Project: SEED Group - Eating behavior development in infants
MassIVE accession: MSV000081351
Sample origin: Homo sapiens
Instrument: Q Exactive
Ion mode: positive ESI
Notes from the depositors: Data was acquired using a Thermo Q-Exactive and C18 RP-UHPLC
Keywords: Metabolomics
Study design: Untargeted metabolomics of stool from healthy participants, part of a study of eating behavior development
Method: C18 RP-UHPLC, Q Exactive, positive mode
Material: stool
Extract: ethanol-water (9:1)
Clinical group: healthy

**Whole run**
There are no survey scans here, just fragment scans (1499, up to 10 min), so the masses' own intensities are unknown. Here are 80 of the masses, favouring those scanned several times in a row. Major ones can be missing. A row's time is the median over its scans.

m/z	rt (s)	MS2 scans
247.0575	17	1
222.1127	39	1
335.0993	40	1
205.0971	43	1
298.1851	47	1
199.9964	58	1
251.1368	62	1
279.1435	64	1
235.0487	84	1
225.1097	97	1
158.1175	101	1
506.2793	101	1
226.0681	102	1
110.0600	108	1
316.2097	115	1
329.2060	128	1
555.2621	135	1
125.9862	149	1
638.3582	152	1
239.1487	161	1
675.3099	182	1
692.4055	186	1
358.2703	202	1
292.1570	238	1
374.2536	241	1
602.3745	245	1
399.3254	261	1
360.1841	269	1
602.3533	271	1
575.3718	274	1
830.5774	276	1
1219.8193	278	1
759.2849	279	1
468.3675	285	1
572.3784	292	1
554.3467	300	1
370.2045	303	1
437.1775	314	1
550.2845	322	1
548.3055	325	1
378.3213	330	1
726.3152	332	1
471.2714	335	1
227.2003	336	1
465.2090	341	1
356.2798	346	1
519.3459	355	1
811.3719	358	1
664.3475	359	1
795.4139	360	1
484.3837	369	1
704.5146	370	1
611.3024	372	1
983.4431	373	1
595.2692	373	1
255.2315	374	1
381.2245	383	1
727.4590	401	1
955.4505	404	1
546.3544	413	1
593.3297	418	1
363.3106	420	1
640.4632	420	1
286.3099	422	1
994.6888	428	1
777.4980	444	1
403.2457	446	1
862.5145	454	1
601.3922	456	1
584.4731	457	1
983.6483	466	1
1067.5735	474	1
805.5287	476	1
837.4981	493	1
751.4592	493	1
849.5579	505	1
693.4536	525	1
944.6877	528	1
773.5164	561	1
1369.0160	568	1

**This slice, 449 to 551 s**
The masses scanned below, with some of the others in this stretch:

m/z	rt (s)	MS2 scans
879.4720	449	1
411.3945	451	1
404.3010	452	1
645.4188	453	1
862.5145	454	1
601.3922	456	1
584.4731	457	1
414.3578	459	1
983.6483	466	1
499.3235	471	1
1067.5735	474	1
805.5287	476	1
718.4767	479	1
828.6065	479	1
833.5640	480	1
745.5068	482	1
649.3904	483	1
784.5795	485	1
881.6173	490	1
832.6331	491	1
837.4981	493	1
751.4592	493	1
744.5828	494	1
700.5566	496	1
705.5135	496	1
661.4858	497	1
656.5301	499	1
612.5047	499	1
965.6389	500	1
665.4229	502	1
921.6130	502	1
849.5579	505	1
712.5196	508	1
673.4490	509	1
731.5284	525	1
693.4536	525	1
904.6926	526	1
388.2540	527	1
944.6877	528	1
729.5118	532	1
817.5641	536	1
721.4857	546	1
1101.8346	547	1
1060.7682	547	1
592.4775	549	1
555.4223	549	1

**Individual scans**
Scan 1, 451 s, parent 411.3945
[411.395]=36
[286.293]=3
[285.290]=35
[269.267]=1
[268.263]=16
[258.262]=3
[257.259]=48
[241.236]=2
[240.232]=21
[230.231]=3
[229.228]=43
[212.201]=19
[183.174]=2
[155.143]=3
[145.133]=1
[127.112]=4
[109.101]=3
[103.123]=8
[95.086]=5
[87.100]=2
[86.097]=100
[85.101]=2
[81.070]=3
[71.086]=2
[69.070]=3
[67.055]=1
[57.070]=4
[M+H]+ of C25H50N2O2; a weak lead is N-[7-(nonanoylamino)heptyl]nonanamide, CCCCCCCCC(=O)NCCCCCCCNC(=O)CCCCCCCC or something close to it. Estimated probability 0.51.
Peaks: m/z 57.070 C4H9+; m/z 86.097 C5H12N+; m/z 95.086 C7H11+; m/z 103.123 C5H15N2+; m/z 212.201 C13H26NO+; m/z 229.228 C13H29N2O+; m/z 240.232 C15H30NO+; m/z 257.259 C15H33N2O+; m/z 268.263 C17H34NO+; m/z 285.290 C17H37N2O+; m/z 411.395 C25H51N2O2+ precursor

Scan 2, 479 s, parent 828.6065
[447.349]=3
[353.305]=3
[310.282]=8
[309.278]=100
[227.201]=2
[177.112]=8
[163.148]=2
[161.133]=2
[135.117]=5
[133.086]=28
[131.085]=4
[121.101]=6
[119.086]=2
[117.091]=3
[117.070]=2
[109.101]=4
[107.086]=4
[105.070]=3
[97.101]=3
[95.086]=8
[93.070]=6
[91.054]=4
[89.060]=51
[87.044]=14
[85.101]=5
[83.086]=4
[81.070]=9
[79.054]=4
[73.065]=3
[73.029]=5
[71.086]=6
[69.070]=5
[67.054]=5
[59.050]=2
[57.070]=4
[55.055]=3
[M+NH4]+ of C42H82O14; a weak lead is CCCCCCCCC=CCCCCCCCC(=O)OCCOCCOCCOCCOCCOCCOCCOCCOCCOCCOCCOCCO or something close to it. Estimated probability 0.66.
Peaks: m/z 67.054 C5H7+; m/z 69.070 C5H9+; m/z 71.086 C5H11+; m/z 73.029 C3H5O2+; m/z 79.054 C6H7+; m/z 81.070 C6H9+; m/z 85.101 C6H13+; m/z 87.044 C4H7O2+; m/z 89.060 C4H9O2+; m/z 91.054 C7H7+; m/z 93.070 C7H9+; m/z 95.086 C7H11+; m/z 107.086 C8H11+; m/z 109.101 C8H13+; m/z 121.101 C9H13+; m/z 135.117 C10H15+; m/z 177.112 C8H17O4+; m/z 309.278 C20H37O2+

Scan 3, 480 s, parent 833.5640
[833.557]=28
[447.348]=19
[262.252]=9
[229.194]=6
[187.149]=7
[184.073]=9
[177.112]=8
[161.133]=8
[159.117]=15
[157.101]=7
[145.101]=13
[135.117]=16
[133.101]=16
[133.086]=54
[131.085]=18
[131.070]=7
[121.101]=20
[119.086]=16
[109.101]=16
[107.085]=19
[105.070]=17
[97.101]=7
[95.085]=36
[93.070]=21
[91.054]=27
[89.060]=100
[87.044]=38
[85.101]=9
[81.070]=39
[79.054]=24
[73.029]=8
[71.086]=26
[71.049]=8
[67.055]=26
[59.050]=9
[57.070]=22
Appears at about the same time as scan 2, and together they fit one molecule, C42H82O14, as [M+NH4]+ there and [M+Na]+ here. Without that clue: Low-mass fragments fit 161.133 C12H17+, 159.117 C12H15+, 157.101 C12H13+, 145.101 C11H13+, 135.117 C10H15+, 131.085 C10H11+, 131.070 C6H11O3+, 121.101 C9H13+, 119.086 C9H11+, 109.101 C8H13+, 107.085 C8H11+, 105.070 C8H9+, 97.101 C7H13+, 95.085 C7H11+, 93.070 C7H9+, 91.054 C7H7+, 89.060 C4H9O2+, 87.044 C4H7O2+, 85.101 C6H13+, 81.070 C6H9+, 79.054 C6H7+, 73.029 C3H5O2+, 71.086 C5H11+, 71.049 C4H7O+, 67.055 C5H7+, 59.050 C3H7O+, 57.070 C4H9+. Often a marker: 91.054 (benzyl or tropylium), 89.060 (polyethylene glycol unit); isomers are possible. No confident formula. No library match.

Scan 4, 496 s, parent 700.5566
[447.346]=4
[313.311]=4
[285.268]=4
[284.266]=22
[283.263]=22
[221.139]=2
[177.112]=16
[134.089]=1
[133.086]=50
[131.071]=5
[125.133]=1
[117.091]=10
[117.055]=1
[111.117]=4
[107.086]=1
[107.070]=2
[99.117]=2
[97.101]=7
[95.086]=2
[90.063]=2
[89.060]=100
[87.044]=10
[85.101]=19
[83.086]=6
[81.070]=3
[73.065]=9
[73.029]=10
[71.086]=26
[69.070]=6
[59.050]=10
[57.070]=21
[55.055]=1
[M+NH4]+ of C36H74O11; a weak lead is CCCCCCCCCCCCCCCCOCCOCCOCCOCCOCCOCCOCCOCCOCCOCCO or something close to it. Estimated probability 0.51.
Chance of each structure for C36H74O11 [M+NH4]+: CCCCCCCCCCCCCCCCOCCOCCOCCOCCOCCOCCOCCOCCOCCOCCO 35%; not listed 65%
Peaks: m/z 57.070 C4H9+; m/z 59.050 C3H7O+; m/z 69.070 C5H9+; m/z 71.086 C5H11+; m/z 73.029 C3H5O2+; m/z 73.065 C4H9O+; m/z 83.086 C6H11+; m/z 85.101 C6H13+; m/z 87.044 C4H7O2+; m/z 89.060 C4H9O2+; m/z 97.101 C7H13+; m/z 111.117 C8H15+; m/z 117.091 C6H13O2+; m/z 131.071 C6H11O3+; m/z 177.112 C8H17O4+; m/z 283.263 C18H35O2+

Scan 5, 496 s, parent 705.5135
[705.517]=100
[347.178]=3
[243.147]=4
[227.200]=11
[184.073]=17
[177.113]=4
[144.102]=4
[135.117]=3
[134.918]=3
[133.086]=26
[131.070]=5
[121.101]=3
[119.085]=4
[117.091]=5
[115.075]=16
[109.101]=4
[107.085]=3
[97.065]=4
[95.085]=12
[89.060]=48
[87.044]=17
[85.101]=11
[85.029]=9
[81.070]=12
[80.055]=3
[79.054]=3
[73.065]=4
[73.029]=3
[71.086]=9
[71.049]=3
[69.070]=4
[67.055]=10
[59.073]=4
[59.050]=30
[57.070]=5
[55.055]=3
Comes out with scan 4, and together they fit one molecule, C36H74O11, as [M+NH4]+ there and [M+Na]+ here. Without that clue: Ranked ion formulas (unconfirmed): C38H73O11+, score 0.75. If right, neutral C38H72O11, [M+H]+. Under C38H73O11+: assigned product ions: 227.200 C14H27O2+, 135.117 C10H15+, 131.070 C6H11O3+, 121.101 C9H13+, 119.085 C9H11+, 117.091 C6H13O2+, 115.075 C6H11O2+, 109.101 C8H13+, 107.085 C8H11+, 97.065 C6H9O+, 95.085 C7H11+, 87.044 C4H7O2+, 85.101 C6H13+, 85.029 C4H5O2+, 81.070 C6H9+, 79.054 C6H7+, 73.065 C4H9O+, 73.029 C3H5O2+, 71.086 C5H11+, 71.049 C4H7O+, 69.070 C5H9+, 67.055 C5H7+, 59.050 C3H7O+, 57.070 C4H9+, 55.055 C4H7+. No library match.

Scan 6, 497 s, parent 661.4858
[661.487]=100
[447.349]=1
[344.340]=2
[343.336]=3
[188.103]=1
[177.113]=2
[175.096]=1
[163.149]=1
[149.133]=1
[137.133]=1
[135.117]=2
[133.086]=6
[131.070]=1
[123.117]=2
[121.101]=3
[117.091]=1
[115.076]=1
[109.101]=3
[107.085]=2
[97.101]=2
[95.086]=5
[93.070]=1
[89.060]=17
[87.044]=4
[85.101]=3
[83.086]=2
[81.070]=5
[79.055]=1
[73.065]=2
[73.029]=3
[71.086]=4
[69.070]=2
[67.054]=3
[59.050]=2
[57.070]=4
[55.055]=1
[M+Na]+ of C34H70O10; a weak lead is CCCCCCCCCCCCCCCCOCCOCCOCCOCCOCCOCCOCCOCCOCCO or something close to it. Another ion of the same compound would help confirm this. Estimated probability 0.50.
Peaks: m/z 55.055 C4H7+; m/z 57.070 C4H9+; m/z 59.050 C3H7O+; m/z 67.054 C5H7+; m/z 69.070 C5H9+; m/z 71.086 C5H11+; m/z 73.029 C3H5O2+; m/z 73.065 C4H9O+; m/z 79.055 C6H7+; m/z 81.070 C6H9+; m/z 83.086 C6H11+; m/z 85.101 C6H13+; m/z 87.044 C4H7O2+; m/z 95.086 C7H11+; m/z 97.101 C7H13+; m/z 107.085 C8H11+; m/z 109.101 C8H13+; m/z 115.076 C6H11O2+; m/z 117.091 C6H13O2+; m/z 121.101 C9H13+; m/z 123.117 C9H15+; m/z 135.117 C10H15+; m/z 137.133 C10H17+; m/z 149.133 C11H17+; m/z 163.149 C12H19+; m/z 175.096 C8H15O4+; m/z 343.336 C25H43+; m/z 661.487 C34H70NaO10+ precursor

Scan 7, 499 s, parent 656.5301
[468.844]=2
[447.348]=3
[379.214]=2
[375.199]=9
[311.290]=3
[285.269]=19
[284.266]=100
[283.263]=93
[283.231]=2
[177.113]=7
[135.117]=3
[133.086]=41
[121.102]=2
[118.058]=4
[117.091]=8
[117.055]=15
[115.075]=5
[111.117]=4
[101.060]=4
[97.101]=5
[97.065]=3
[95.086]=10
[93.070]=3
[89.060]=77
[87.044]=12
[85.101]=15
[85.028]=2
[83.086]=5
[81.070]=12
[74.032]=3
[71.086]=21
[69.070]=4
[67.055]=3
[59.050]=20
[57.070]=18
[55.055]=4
Elutes with scan 6, and the two masses fit one molecule, C34H70O10, as [M+Na]+ there and [M+NH4]+ here. The ion is then C34H74NO10+.
Peaks: m/z 55.055 C4H7+; m/z 57.070 C4H9+; m/z 59.050 C3H7O+; m/z 69.070 C5H9+; m/z 71.086 C5H11+; m/z 81.070 C6H9+; m/z 83.086 C6H11+; m/z 85.101 C6H13+; m/z 87.044 C4H7O2+; m/z 95.086 C7H11+; m/z 97.101 C7H13+; m/z 115.075 C6H11O2+; m/z 117.055 C5H9O3+; m/z 117.091 C6H13O2+; m/z 283.263 C18H35O2+

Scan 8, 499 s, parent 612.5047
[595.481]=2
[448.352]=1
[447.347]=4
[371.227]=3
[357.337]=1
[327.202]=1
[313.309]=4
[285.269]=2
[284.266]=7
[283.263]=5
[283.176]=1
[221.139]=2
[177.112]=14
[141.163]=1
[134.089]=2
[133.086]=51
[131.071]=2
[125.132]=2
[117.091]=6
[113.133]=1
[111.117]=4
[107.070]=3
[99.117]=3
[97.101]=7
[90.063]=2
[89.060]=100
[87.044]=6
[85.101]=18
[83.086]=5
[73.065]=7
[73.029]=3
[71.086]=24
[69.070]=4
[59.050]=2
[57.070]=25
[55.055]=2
[M+NH4]+ of C32H66O9; a weak lead is CCCCCCCCCCCCOCCOCCOCCOCCOCCOCCOCCOCCOCCCC or something close to it. Estimated probability 0.63. Likely class: Organooxygen compounds.
Peaks: m/z 57.070 C4H9+; m/z 71.086 C5H11+; m/z 73.065 C4H9O+; m/z 83.086 C6H11+; m/z 85.101 C6H13+; m/z 87.044 C4H7O2+; m/z 97.101 C7H13+; m/z 111.117 C8H15+; m/z 117.091 C6H13O2+; m/z 283.263 C18H35O2+

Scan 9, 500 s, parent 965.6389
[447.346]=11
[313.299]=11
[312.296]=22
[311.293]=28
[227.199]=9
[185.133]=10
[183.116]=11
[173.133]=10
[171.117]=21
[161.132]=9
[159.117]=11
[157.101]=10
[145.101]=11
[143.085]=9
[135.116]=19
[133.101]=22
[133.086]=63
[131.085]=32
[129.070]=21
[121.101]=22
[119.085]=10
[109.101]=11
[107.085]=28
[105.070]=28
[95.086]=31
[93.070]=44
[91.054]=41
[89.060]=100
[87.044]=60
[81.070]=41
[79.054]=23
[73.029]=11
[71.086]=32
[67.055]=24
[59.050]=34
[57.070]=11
Low-mass fragments fit 173.133 C13H17+, 171.117 C13H15+, 161.132 C12H17+, 159.117 C12H15+, 157.101 C12H13+, 145.101 C11H13+, 143.085 C11H11+, 135.116 C10H15+, 131.085 C10H11+, 129.070 C10H9+, 121.101 C9H13+, 119.085 C9H11+, 109.101 C8H13+, 107.085 C8H11+, 105.070 C8H9+, 95.086 C7H11+, 93.070 C7H9+, 91.054 C7H7+, 89.060 C4H9O2+, 87.044 C4H7O2+, 81.070 C6H9+, 79.054 C6H7+, 73.029 C3H5O2+, 71.086 C5H11+, 67.055 C5H7+, 59.050 C3H7O+, 57.070 C4H9+. Often a marker: 91.054 (benzyl or tropylium), 89.060 (polyethylene glycol unit); isomers are possible. No confident formula. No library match.

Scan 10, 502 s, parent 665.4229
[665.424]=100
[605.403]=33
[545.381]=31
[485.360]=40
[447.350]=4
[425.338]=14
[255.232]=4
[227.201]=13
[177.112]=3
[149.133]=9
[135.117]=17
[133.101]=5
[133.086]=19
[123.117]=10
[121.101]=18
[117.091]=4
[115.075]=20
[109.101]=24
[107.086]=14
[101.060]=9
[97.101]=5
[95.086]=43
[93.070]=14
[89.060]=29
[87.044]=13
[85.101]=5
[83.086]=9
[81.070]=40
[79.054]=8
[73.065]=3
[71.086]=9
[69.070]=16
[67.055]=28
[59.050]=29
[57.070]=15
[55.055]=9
Best ion formula, uncertain: C35H62NaO10+. Estimated probability 0.77.
Peaks: m/z 55.055 C4H7+; m/z 57.070 C4H9+; m/z 59.050 C3H7O+; m/z 67.055 C5H7+; m/z 69.070 C5H9+; m/z 71.086 C5H11+; m/z 73.065 C4H9O+; m/z 79.054 C6H7+; m/z 81.070 C6H9+; m/z 83.086 C6H11+; m/z 85.101 C6H13+; m/z 87.044 C4H7O2+; m/z 93.070 C7H9+; m/z 95.086 C7H11+; m/z 97.101 C7H13+; m/z 101.060 C5H9O2+; m/z 107.086 C8H11+; m/z 109.101 C8H13+; m/z 115.075 C6H11O2+; m/z 117.091 C6H13O2+; m/z 121.101 C9H13+; m/z 123.117 C9H15+; m/z 135.117 C10H15+; m/z 149.133 C11H17+; m/z 227.201 C14H27O2+; m/z 255.232 C16H31O2+; m/z 425.338 C27H46NaO2+; m/z 485.360 C29H50NaO4+; m/z 605.403 C33H58NaO8+ (loss of C2H4O2); m/z 665.424 C35H62NaO10+ precursor

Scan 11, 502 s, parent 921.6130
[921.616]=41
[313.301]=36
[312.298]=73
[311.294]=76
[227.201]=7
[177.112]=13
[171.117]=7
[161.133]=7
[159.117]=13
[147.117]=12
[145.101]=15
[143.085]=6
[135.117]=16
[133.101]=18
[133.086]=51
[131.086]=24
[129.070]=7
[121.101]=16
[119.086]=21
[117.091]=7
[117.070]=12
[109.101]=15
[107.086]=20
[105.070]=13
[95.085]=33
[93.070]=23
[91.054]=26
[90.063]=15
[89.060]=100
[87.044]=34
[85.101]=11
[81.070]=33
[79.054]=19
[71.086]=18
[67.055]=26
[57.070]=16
Likely formula C46H90O16 ([M+Na]+, ion C46H90NaO16+). Another ion of the same compound would help confirm this. Estimated probability 0.89.
Peaks: m/z 57.070 C4H9+; m/z 67.055 C5H7+; m/z 71.086 C5H11+; m/z 79.054 C6H7+; m/z 81.070 C6H9+; m/z 85.101 C6H13+; m/z 87.044 C4H7O2+; m/z 89.060 C4H9O2+; m/z 91.054 C7H7+; m/z 93.070 C7H9+; m/z 95.085 C7H11+; m/z 105.070 C8H9+; m/z 107.086 C8H11+; m/z 109.101 C8H13+; m/z 117.070 C9H9+; m/z 117.091 C6H13O2+; m/z 119.086 C9H11+; m/z 121.101 C9H13+; m/z 129.070 C10H9+; m/z 131.086 C10H11+; m/z 135.117 C10H15+; m/z 143.085 C11H11+; m/z 145.101 C11H13+; m/z 147.117 C11H15+; m/z 159.117 C12H15+; m/z 161.133 C12H17+; m/z 171.117 C13H15+; m/z 177.112 C8H17O4+; m/z 227.201 C14H27O2+; m/z 311.294 C20H39O2+; m/z 921.616 C46H90NaO16+ precursor

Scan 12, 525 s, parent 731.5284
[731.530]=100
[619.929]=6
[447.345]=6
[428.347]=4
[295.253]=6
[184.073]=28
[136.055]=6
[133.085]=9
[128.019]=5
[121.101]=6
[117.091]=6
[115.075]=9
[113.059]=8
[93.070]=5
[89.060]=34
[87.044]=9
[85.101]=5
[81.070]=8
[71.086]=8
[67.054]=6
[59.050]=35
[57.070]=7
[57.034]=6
Low-mass fragments fit 121.101 C9H13+, 93.070 C7H9+, 89.060 C4H9O2+, 87.044 C4H7O2+, 85.101 C6H13+, 81.070 C6H9+, 71.086 C5H11+, 67.054 C5H7+, 59.050 C3H7O+, 57.070 C4H9+, 57.034 C3H5O+. Often a marker: 89.060 (polyethylene glycol unit); isomers are possible. No confident formula. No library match.

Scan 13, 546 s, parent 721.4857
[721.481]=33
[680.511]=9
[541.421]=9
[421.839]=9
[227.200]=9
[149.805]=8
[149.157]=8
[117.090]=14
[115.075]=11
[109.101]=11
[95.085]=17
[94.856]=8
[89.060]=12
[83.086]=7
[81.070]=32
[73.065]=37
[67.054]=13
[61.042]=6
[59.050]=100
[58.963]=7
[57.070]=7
Likely formula C39H70O10 ([M+Na]+, ion C39H70NaO10+). Estimated probability 0.83.
Peaks: m/z 57.070 C4H9+; m/z 59.050 C3H7O+; m/z 67.054 C5H7+; m/z 73.065 C4H9O+; m/z 81.070 C6H9+; m/z 83.086 C6H11+; m/z 95.085 C7H11+; m/z 109.101 C8H13+; m/z 115.075 C6H11O2+; m/z 117.090 C6H13O2+; m/z 227.200 C14H27O2+; m/z 541.421 C33H58NaO4+; m/z 721.481 C39H70NaO10+ precursor

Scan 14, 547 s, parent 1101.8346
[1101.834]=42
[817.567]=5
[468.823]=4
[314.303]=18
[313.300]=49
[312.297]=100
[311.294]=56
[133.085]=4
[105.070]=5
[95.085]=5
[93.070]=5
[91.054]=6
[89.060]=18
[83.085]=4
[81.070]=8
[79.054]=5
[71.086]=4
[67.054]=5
Low-mass fragments fit 105.070 C8H9+, 95.085 C7H11+, 93.070 C7H9+, 91.054 C7H7+, 89.060 C4H9O2+, 81.070 C6H9+, 67.054 C5H7+. Often a marker: 89.060 (polyethylene glycol unit); isomers are possible. No confident formula. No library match.

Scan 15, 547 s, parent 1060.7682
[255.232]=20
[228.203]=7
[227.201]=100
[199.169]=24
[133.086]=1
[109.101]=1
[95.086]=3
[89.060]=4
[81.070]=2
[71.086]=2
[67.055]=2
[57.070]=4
Likely formula C54H106O18 ([M+NH4]+, ion C54H110NO18+). Estimated probability 0.75.
Chance of each structure for C54H106O18 [M+NH4]+: CCCCCCCCCCCC(=O)OCCOCCOCCOCCOCCOCCOCCOCCOCCOCCOCCOCCOCCOCCOCCOC(=O)CCCCCCCCCCC (in silico) 12%; CCCCCCCCCCCCCC(=O)OCCOCCOCCOCCOCCOCCOCCOCCOCCOCCOCCOCCOCCOCCOCCOC(=O)CCCCCCCCC (in silico) 5%; not listed 83%
Peaks: m/z 199.169 C12H23O2+; m/z 227.201 C14H27O2+; m/z 255.232 C16H31O2+

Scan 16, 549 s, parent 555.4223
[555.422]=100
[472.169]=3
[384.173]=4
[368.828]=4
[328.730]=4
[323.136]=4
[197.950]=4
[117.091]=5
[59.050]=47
Likely formula C30H60O7 ([M+Na]+, ion C30H60NaO7+). Another ion of the same compound would help confirm this. Estimated probability 0.81.
Peaks: m/z 59.050 C3H7O+; m/z 117.091 C6H13O2+; m/z 555.422 C30H60NaO7+ precursor

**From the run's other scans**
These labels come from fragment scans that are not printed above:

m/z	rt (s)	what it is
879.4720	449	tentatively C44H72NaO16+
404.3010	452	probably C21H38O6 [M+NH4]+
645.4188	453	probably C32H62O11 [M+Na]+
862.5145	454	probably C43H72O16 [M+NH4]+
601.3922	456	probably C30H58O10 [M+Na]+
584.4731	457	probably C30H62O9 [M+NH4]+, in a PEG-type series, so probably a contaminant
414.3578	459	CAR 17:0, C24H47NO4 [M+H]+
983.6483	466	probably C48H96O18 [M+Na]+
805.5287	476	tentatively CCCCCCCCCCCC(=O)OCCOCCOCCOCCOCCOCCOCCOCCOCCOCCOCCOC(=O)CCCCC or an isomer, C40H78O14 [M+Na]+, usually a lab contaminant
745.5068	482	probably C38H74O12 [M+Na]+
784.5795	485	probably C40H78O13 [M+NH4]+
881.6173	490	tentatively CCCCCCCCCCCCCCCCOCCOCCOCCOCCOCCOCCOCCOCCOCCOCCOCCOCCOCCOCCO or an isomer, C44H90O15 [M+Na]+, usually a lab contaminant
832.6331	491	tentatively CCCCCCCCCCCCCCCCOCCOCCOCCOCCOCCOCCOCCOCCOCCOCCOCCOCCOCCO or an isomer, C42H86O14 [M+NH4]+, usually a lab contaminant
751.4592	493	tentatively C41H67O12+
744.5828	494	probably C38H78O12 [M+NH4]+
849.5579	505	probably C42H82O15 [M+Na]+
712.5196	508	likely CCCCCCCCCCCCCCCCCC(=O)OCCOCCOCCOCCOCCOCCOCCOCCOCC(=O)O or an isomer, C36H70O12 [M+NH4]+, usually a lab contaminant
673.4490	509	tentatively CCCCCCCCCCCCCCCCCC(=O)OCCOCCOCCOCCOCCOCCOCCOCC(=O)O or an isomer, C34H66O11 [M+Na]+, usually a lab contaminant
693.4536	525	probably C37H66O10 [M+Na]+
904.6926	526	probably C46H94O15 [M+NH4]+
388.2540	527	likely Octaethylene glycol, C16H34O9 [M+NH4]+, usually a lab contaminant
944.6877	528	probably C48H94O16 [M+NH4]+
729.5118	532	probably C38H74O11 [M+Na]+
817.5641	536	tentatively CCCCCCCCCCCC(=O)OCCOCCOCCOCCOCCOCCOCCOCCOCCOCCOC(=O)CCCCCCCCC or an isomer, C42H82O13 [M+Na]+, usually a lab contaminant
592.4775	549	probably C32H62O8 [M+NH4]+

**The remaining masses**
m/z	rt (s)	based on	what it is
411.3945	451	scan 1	tentatively N-[7-(nonanoylamino)heptyl]nonanamide or an isomer, C25H50N2O2 [M+H]+
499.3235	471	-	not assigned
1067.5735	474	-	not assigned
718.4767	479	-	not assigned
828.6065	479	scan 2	tentatively CCCCCCCCC=CCCCCCCCC(=O)OCCOCCOCCOCCOCCOCCOCCOCCOCCOCCOCCOCCO or an isomer, C42H82O14 [M+NH4]+, usually a lab contaminant
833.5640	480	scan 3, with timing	probably [M+Na]+ of the molecule that gives 828.6065 (C42H82O14), usually a lab contaminant
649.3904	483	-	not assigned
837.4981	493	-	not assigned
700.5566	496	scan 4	tentatively CCCCCCCCCCCCCCCCOCCOCCOCCOCCOCCOCCOCCOCCOCCOCCO or an isomer, C36H74O11 [M+NH4]+, usually a lab contaminant
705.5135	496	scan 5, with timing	probably [M+Na]+ of the molecule that gives 700.5566 (C36H74O11), usually a lab contaminant
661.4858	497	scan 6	tentatively CCCCCCCCCCCCCCCCOCCOCCOCCOCCOCCOCCOCCOCCOCCO or an isomer, C34H70O10 [M+Na]+, usually a lab contaminant
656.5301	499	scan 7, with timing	probably [M+NH4]+ of the molecule that gives 661.4858 (tentatively CCCCCCCCCCCCCCCCOCCOCCOCCOCCOCCOCCOCCOCCOCCO or an isomer), usually a lab contaminant
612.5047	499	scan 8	tentatively CCCCCCCCCCCCOCCOCCOCCOCCOCCOCCOCCOCCOCCCC or an isomer, C32H66O9 [M+NH4]+, usually a lab contaminant
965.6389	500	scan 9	not assigned
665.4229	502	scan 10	tentatively C35H62NaO10+
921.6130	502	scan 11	probably C46H90O16 [M+Na]+
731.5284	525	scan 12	not assigned
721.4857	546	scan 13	probably C39H70O10 [M+Na]+
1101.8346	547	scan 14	not assigned
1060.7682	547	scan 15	probably C54H106O18 [M+NH4]+
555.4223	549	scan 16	probably C30H60O7 [M+Na]+

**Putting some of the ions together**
- At 479 s, 2 masses probably come from one molecule, tentatively CCCCCCCCC=CCCCCCCCC(=O)OCCOCCOCCOCCOCCOCCOCCOCCOCCOCCOCCOCCO or an isomer (C42H82O14), usually a lab contaminant: 828.6065 [M+NH4]+ and 833.5640 [M+Na]+.
- At 496 s, 2 masses probably come from one molecule, tentatively CCCCCCCCCCCCCCCCOCCOCCOCCOCCOCCOCCOCCOCCOCCOCCO or an isomer (C36H74O11), usually a lab contaminant: 700.5566 [M+NH4]+ and 705.5135 [M+Na]+.
- At 497 s, 2 masses probably come from one molecule, tentatively CCCCCCCCCCCCCCCCOCCOCCOCCOCCOCCOCCOCCOCCOCCO or an isomer (C34H70O10), usually a lab contaminant: 661.4858 [M+Na]+ and 656.5301 [M+NH4]+.